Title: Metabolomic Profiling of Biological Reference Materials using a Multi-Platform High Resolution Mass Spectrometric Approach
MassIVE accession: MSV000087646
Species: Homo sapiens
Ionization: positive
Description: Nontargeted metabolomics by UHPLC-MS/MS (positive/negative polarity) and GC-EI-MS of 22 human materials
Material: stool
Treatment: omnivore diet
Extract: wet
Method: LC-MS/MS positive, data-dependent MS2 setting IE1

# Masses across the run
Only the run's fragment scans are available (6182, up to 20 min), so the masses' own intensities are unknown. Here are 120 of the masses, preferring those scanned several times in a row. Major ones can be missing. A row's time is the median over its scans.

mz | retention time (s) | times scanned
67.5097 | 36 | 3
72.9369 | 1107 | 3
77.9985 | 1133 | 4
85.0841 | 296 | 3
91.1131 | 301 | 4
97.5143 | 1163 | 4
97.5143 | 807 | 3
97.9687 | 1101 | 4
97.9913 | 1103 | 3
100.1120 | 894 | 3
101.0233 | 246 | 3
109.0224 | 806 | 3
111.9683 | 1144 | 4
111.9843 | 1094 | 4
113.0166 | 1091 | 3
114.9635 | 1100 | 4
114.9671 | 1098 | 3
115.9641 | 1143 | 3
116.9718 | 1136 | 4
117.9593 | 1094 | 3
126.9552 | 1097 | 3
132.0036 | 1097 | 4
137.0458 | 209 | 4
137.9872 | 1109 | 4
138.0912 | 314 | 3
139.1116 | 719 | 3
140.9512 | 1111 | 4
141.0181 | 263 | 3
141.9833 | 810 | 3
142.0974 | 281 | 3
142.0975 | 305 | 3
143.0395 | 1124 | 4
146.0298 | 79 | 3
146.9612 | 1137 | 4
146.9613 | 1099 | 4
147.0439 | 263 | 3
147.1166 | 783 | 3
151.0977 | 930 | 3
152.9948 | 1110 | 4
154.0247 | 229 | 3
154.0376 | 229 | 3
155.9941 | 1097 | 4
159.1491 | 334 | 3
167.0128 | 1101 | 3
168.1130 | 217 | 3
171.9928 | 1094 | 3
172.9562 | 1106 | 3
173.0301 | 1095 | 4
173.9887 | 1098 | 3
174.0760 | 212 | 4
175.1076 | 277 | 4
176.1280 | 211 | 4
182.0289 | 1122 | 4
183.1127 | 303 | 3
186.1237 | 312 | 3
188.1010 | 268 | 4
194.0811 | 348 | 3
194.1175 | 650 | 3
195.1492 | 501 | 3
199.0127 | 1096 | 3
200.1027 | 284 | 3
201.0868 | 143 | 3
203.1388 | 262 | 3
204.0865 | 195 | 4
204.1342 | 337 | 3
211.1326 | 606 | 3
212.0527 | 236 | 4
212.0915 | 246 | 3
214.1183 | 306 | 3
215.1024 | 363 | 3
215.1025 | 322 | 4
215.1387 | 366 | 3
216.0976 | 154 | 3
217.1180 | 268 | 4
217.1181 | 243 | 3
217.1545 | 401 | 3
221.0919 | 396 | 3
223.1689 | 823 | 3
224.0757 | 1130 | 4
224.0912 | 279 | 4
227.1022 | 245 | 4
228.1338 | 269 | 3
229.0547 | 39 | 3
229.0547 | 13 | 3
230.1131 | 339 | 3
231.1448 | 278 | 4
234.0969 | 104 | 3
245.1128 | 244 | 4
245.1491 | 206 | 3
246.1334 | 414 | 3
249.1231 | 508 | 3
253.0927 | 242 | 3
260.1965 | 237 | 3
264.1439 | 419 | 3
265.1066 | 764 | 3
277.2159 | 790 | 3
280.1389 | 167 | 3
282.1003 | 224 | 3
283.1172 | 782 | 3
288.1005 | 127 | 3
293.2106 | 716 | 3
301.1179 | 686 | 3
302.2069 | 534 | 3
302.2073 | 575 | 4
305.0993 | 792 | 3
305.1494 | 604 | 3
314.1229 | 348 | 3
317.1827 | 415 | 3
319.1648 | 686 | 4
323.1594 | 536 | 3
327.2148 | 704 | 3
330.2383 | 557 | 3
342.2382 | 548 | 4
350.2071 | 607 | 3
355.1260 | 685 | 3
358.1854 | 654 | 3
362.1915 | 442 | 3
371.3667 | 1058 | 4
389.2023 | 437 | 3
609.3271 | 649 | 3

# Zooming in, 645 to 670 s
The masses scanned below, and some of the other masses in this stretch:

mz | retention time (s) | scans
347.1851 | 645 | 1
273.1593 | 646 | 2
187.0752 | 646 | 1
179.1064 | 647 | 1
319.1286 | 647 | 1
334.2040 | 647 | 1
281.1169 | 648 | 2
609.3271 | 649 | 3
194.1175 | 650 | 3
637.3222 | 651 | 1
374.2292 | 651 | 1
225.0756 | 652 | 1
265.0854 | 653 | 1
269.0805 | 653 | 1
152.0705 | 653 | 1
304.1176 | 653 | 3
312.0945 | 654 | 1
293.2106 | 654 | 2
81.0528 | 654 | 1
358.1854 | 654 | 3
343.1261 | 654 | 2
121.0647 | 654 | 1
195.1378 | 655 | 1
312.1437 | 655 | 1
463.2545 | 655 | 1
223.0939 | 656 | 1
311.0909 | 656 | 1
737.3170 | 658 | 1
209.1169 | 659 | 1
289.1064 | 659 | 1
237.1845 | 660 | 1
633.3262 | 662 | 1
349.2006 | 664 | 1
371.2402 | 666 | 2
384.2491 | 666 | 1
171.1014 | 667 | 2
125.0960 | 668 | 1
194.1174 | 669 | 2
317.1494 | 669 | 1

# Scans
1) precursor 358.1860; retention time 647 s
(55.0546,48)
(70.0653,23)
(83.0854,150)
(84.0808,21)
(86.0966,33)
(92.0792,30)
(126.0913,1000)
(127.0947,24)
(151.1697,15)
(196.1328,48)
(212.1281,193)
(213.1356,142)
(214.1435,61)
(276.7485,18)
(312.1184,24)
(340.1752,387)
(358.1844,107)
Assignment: Precursor ion composition C17H28NO7+; no structure assigned.
Annotated peaks: 55.0546 = C4H7+; 83.0854 = C6H11+; 126.0913 = C7H12NO+; 196.1328 = C11H18NO2+; 212.1281 = C11H18NO3+; 214.1435 = C11H20NO3+; 340.1752 = C17H26NO6+ (H2O lost); 358.1844 = C17H28NO7+ precursor

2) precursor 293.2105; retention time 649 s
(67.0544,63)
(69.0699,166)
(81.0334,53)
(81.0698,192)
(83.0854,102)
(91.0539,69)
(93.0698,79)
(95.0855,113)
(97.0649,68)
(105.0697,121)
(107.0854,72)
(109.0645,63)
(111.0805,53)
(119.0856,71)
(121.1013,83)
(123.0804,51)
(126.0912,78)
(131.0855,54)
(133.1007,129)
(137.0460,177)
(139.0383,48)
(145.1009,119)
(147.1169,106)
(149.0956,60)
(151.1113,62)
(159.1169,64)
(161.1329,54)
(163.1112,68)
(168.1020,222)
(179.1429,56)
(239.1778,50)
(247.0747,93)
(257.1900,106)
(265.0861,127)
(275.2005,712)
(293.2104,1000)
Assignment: Composition C18H29O3+; not identified further. Confidence 1.00.
Annotated peaks: 67.0544 = C5H7+; 69.0699 = C5H9+; 81.0334 = C5H5O+; 81.0698 = C6H9+; 83.0854 = C6H11+; 91.0539 = C7H7+; 93.0698 = C7H9+; 95.0855 = C7H11+; 97.0649 = C6H9O+; 105.0697 = C8H9+; 107.0854 = C8H11+; 109.0645 = C7H9O+; 111.0805 = C7H11O+; 119.0856 = C9H11+; 121.1013 = C9H13+; 123.0804 = C8H11O+; 131.0855 = C10H11+; 133.1007 = C10H13+; 139.0383 = C7H7O3+; 145.1009 = C11H13+; 147.1169 = C11H15+; 149.0956 = C10H13O+; 151.1113 = C10H15O+; 159.1169 = C12H15+; 161.1329 = C12H17+; 163.1112 = C11H15O+; 179.1429 = C12H19O+; 257.1900 = C18H25O+ (2 H2O lost); 275.2005 = C18H27O2+ (H2O lost); 293.2104 = C18H29O3+ precursor

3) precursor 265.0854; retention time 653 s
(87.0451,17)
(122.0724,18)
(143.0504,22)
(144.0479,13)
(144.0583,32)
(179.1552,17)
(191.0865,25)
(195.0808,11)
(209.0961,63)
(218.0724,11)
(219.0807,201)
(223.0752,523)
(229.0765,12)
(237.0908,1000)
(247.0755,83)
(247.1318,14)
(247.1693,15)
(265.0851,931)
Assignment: Composition C17H13O3+; not identified further. Confidence 1.00.
Annotated peaks: 209.0961 = C15H13O+ (C2O2 lost); 219.0807 = C16H11O+ (CH2O2 lost); 223.0752 = C15H11O2+ (C2H2O lost); 237.0908 = C16H13O2+ (CO lost); 247.0755 = C17H11O2+ (H2O lost); 265.0851 = C17H13O3+ precursor

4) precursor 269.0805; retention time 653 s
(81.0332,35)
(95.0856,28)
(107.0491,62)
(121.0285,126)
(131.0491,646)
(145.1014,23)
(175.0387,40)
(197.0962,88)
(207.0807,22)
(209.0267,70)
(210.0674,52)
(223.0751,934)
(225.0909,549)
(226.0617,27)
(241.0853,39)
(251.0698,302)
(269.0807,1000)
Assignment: Composition C16H13O4+; not identified further. Confidence 0.99.
Annotated peaks: 107.0491 = C7H7O+; 121.0285 = C7H5O2+; 131.0491 = C9H7O+; 175.0387 = C10H7O3+ (C6H6O lost); 197.0962 = C14H13O+ (C2O3 lost); 223.0751 = C15H11O2+ (CH2O2 lost); 225.0909 = C15H13O2+ (CO2 lost); 241.0853 = C15H13O3+ (CO lost); 251.0698 = C16H11O3+ (H2O lost); 269.0807 = C16H13O4+ precursor

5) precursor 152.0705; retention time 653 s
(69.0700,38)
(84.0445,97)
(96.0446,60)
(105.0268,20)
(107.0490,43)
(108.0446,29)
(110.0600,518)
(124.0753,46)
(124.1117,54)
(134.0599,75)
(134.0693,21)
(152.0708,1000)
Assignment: Composition C8H10NO2+; not identified further. Confidence 1.00. Likely class: Phenols.
Annotated peaks: 69.0700 = C5H9+ (C3HNO2 lost); 84.0445 = C4H6NO+ (C4H4O lost); 96.0446 = C5H6NO+ (C3H4O lost); 107.0490 = C7H7O+ (CH3NO lost); 108.0446 = C6H6NO+ (C2H4O lost); 110.0600 = C6H8NO+ (C2H2O lost); 124.0753 = C7H10NO+ (CO lost); 134.0599 = C8H8NO+ (H2O lost); 152.0708 = C8H10NO2+ precursor

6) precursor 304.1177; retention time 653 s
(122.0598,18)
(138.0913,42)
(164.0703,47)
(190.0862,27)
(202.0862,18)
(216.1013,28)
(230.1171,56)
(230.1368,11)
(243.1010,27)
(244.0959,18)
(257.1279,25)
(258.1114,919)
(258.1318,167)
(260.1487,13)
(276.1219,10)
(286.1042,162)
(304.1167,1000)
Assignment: Composition C16H18NO5+; not identified further. Confidence 1.00.
Annotated peaks: 138.0913 = C8H12NO+; 164.0703 = C9H10NO2+; 230.1171 = C14H16NO2+ (C2H2O3 lost); 258.1114 = C15H16NO3+ (CH2O2 lost); 304.1167 = C16H18NO5+ precursor

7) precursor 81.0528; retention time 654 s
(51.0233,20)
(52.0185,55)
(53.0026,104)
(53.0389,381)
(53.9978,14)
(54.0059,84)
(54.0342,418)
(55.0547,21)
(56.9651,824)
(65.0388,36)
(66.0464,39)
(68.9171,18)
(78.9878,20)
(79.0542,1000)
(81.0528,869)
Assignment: No confident match or formula.

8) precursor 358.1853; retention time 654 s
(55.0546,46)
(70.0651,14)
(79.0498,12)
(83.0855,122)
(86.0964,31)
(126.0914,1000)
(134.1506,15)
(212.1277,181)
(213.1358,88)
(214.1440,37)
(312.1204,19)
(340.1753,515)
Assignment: The ion is best explained as C17H28NO7+.
Annotated peaks: 55.0546 = C4H7+; 83.0855 = C6H11+; 126.0914 = C7H12NO+; 212.1277 = C11H18NO3+; 340.1753 = C17H26NO6+ (H2O lost)

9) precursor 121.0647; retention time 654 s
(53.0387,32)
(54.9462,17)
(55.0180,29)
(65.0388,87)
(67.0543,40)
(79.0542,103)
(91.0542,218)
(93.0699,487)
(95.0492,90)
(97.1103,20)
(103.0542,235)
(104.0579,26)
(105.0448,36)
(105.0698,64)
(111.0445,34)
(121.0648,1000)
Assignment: Composition C8H9O+; not identified further. Confidence 1.00. Likely class: Benzene and substituted derivatives.
Annotated peaks: 53.0387 = C4H5+ (C4H4O lost); 55.0180 = C3H3O+ (C5H6 lost); 65.0388 = C5H5+ (C3H4O lost); 67.0543 = C5H7+ (C3H2O lost); 79.0542 = C6H7+ (C2H2O lost); 91.0542 = C7H7+ (CH2O lost); 93.0699 = C7H9+ (CO lost); 95.0492 = C6H7O+ (C2H2 lost); 103.0542 = C8H7+ (H2O lost); 121.0648 = C8H9O+ precursor

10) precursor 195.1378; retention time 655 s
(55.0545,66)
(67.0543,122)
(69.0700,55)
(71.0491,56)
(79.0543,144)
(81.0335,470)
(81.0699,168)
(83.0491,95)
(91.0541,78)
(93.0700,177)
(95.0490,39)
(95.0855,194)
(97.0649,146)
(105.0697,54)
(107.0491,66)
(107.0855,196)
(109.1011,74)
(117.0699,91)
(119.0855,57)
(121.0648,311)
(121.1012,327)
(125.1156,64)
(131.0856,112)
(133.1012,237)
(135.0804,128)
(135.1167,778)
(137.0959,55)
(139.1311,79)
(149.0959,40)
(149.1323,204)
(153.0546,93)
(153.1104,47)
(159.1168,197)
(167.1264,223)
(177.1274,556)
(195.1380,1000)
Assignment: Composition C12H19O2+; not identified further. Confidence 1.00. Likely class: Lactones.
Annotated peaks: 55.0545 = C4H7+; 67.0543 = C5H7+; 69.0700 = C5H9+; 71.0491 = C4H7O+; 79.0543 = C6H7+; 81.0335 = C5H5O+; 81.0699 = C6H9+; 83.0491 = C5H7O+; 91.0541 = C7H7+; 93.0700 = C7H9+; 95.0490 = C6H7O+; 95.0855 = C7H11+; 97.0649 = C6H9O+ (C6H10O lost); 105.0697 = C8H9+ (C4H10O2 lost); 107.0491 = C7H7O+ (C5H12O lost); 107.0855 = C8H11+ (C4H8O2 lost); 109.1011 = C8H13+ (C4H6O2 lost); 117.0699 = C9H9+; 119.0855 = C9H11+ (C3H8O2 lost); 121.0648 = C8H9O+ (C4H10O lost); 121.1012 = C9H13+ (C3H6O2 lost); 131.0856 = C10H11+; 133.1012 = C10H13+ (C2H6O2 lost); 135.0804 = C9H11O+ (C3H8O lost); 135.1167 = C10H15+ (C2H4O2 lost); 137.0959 = C9H13O+ (C3H6O lost); 149.0959 = C10H13O+ (C2H6O lost); 149.1323 = C11H17+ (CH2O2 lost); 159.1168 = C12H15+ (2 H2O lost); 177.1274 = C12H17O+ (H2O lost); 195.1380 = C12H19O2+ precursor

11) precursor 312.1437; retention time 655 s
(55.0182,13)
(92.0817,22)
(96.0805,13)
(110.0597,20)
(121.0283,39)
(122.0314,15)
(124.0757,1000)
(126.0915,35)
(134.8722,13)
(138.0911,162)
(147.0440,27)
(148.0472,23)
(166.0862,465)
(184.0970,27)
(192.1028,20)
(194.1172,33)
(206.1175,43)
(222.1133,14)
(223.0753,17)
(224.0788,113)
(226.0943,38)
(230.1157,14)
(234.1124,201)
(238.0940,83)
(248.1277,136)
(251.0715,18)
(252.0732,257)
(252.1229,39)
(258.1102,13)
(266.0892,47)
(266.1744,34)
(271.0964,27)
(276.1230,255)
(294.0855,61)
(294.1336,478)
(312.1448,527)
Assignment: Composition C15H22NO6+; not identified further. Confidence 0.99.
Annotated peaks: 124.0757 = C7H10NO+; 138.0911 = C8H12NO+; 166.0862 = C9H12NO2+; 206.1175 = C12H16NO2+; 234.1124 = C13H16NO3+ (C2H6O3 lost); 248.1277 = C14H18NO3+ (CH2O2 + H2O lost); 276.1230 = C15H18NO4+ (2 H2O lost); 294.1336 = C15H20NO5+ (H2O lost); 312.1448 = C15H22NO6+ precursor

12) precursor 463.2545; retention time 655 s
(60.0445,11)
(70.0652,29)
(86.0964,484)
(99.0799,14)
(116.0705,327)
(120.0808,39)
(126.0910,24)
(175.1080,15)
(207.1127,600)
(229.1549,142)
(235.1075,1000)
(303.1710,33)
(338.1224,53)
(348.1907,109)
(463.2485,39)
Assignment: Ion C23H35N4O6+, likely [M+H]+ of C23H34N4O6; structure open. Confidence 0.99. Likely class: Polypeptides.
Ranked candidates for C23H34N4O6 [M+H]+: CCC(C)C(NC(=O)C(Cc1ccccc1)NC(=O)C(N)CO)C(=O)N1CCCC1C(=O)O (in silico): 0.07; CC(C)CC(NC(=O)C(Cc1ccccc1)NC(=O)C(N)CO)C(=O)N1CCCC1C(=O)O (in silico): 0.07; something else: 0.86
Annotated peaks: 86.0964 = C5H12N+; 116.0705 = C5H10NO2+; 207.1127 = C11H15N2O2+; 229.1549 = C11H21N2O3+; 235.1075 = C12H15N2O3+; 348.1907 = C18H26N3O4+

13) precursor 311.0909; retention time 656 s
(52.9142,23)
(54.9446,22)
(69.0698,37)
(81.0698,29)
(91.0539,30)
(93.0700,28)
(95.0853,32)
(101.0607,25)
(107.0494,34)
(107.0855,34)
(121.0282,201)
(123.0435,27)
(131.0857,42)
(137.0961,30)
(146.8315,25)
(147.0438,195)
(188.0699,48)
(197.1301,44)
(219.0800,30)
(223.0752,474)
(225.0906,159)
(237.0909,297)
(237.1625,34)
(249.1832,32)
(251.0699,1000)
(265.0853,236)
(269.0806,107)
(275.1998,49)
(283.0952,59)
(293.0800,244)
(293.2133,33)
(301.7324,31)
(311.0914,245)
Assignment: Composition C18H15O5+; not identified further. Confidence 1.00.
Annotated peaks: 121.0282 = C7H5O2+; 131.0857 = C10H11+; 147.0438 = C9H7O2+; 223.0752 = C15H11O2+ (C3H4O3 lost); 225.0906 = C15H13O2+ (C3H2O3 lost); 237.0909 = C16H13O2+ (C2H2O3 lost); 251.0699 = C16H11O3+ (C2H4O2 lost); 265.0853 = C17H13O3+ (CH2O2 lost); 269.0806 = C16H13O4+ (C2H2O lost); 293.0800 = C18H13O4+ (H2O lost); 311.0914 = C18H15O5+ precursor

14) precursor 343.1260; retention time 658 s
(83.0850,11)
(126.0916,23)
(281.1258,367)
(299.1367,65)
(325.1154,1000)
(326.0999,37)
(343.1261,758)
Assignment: Best ion formula, uncertain: C16H20N2NaO5+. Another ion of the same compound would help confirm this. Confidence 0.69.
Annotated peaks: 281.1258 = C15H18N2NaO2+ (CH2O3 lost); 299.1367 = C15H20N2NaO3+ (CO2 lost); 325.1154 = C16H18N2NaO4+ (H2O lost); 343.1261 = C16H20N2NaO5+ precursor

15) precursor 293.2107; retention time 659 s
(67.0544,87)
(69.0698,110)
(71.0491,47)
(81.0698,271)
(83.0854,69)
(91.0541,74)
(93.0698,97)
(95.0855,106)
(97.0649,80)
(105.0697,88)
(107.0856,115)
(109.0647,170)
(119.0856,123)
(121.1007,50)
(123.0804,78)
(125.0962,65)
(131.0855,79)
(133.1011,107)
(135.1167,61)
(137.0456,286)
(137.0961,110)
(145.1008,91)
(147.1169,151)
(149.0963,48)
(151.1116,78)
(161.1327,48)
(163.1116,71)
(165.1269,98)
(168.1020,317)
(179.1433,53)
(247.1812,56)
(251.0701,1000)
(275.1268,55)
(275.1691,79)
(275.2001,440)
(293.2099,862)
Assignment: Composition C18H29O3+; not identified further. Confidence 1.00.
Annotated peaks: 67.0544 = C5H7+; 69.0698 = C5H9+; 71.0491 = C4H7O+; 81.0698 = C6H9+; 83.0854 = C6H11+; 91.0541 = C7H7+; 93.0698 = C7H9+; 95.0855 = C7H11+; 97.0649 = C6H9O+; 105.0697 = C8H9+; 107.0856 = C8H11+; 109.0647 = C7H9O+; 119.0856 = C9H11+; 121.1007 = C9H13+; 123.0804 = C8H11O+; 125.0962 = C8H13O+; 131.0855 = C10H11+; 133.1011 = C10H13+; 135.1167 = C10H15+; 137.0961 = C9H13O+; 145.1008 = C11H13+; 147.1169 = C11H15+; 149.0963 = C10H13O+; 151.1116 = C10H15O+; 161.1327 = C12H17+; 163.1116 = C11H15O+; 165.1269 = C11H17O+; 179.1433 = C12H19O+; 275.2001 = C18H27O2+ (H2O lost); 293.2099 = C18H29O3+ precursor

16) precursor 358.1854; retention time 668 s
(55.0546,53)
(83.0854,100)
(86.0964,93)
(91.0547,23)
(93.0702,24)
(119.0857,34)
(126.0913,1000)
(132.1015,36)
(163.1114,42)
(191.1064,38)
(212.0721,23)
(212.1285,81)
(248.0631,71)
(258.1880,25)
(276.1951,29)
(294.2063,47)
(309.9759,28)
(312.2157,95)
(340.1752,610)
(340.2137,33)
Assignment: Level 4: C17H28NO7+.
Annotated peaks: 55.0546 = C4H7+; 83.0854 = C6H11+; 86.0964 = C5H12N+; 126.0913 = C7H12NO+; 163.1114 = C11H15O+; 212.1285 = C11H18NO3+; 340.1752 = C17H26NO6+ (H2O lost)

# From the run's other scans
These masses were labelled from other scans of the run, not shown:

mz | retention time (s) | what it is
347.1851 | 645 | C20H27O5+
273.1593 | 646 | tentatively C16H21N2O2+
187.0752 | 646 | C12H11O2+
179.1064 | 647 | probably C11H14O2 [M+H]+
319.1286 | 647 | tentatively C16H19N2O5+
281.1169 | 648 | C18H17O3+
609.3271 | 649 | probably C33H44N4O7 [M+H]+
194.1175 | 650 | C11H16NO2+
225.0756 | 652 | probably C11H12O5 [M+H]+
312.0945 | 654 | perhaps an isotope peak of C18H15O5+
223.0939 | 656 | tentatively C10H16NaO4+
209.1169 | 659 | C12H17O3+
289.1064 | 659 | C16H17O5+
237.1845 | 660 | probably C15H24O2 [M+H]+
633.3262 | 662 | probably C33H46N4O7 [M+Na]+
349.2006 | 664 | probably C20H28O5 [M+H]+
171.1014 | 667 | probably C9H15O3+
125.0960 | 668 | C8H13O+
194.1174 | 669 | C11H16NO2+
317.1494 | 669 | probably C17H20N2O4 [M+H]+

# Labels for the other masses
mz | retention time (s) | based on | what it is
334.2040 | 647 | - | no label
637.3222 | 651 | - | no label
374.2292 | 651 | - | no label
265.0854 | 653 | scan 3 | C17H13O3+
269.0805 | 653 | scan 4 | C16H13O4+
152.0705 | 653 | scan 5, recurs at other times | C8H10NO2+ (perhaps background, or a peak's tail)
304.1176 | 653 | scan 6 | C16H18NO5+
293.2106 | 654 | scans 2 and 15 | C18H29O3+
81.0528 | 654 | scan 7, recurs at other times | no label (perhaps background, or a peak's tail)
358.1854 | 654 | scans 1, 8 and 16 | C17H28NO7+
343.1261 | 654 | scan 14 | tentatively C16H20N2NaO5+
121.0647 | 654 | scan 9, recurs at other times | C8H9O+ (perhaps background, or a peak's tail)
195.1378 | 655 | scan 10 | C12H19O2+
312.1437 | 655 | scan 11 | C15H22NO6+
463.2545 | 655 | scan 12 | probably C23H34N4O6 [M+H]+
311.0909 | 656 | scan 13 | C18H15O5+
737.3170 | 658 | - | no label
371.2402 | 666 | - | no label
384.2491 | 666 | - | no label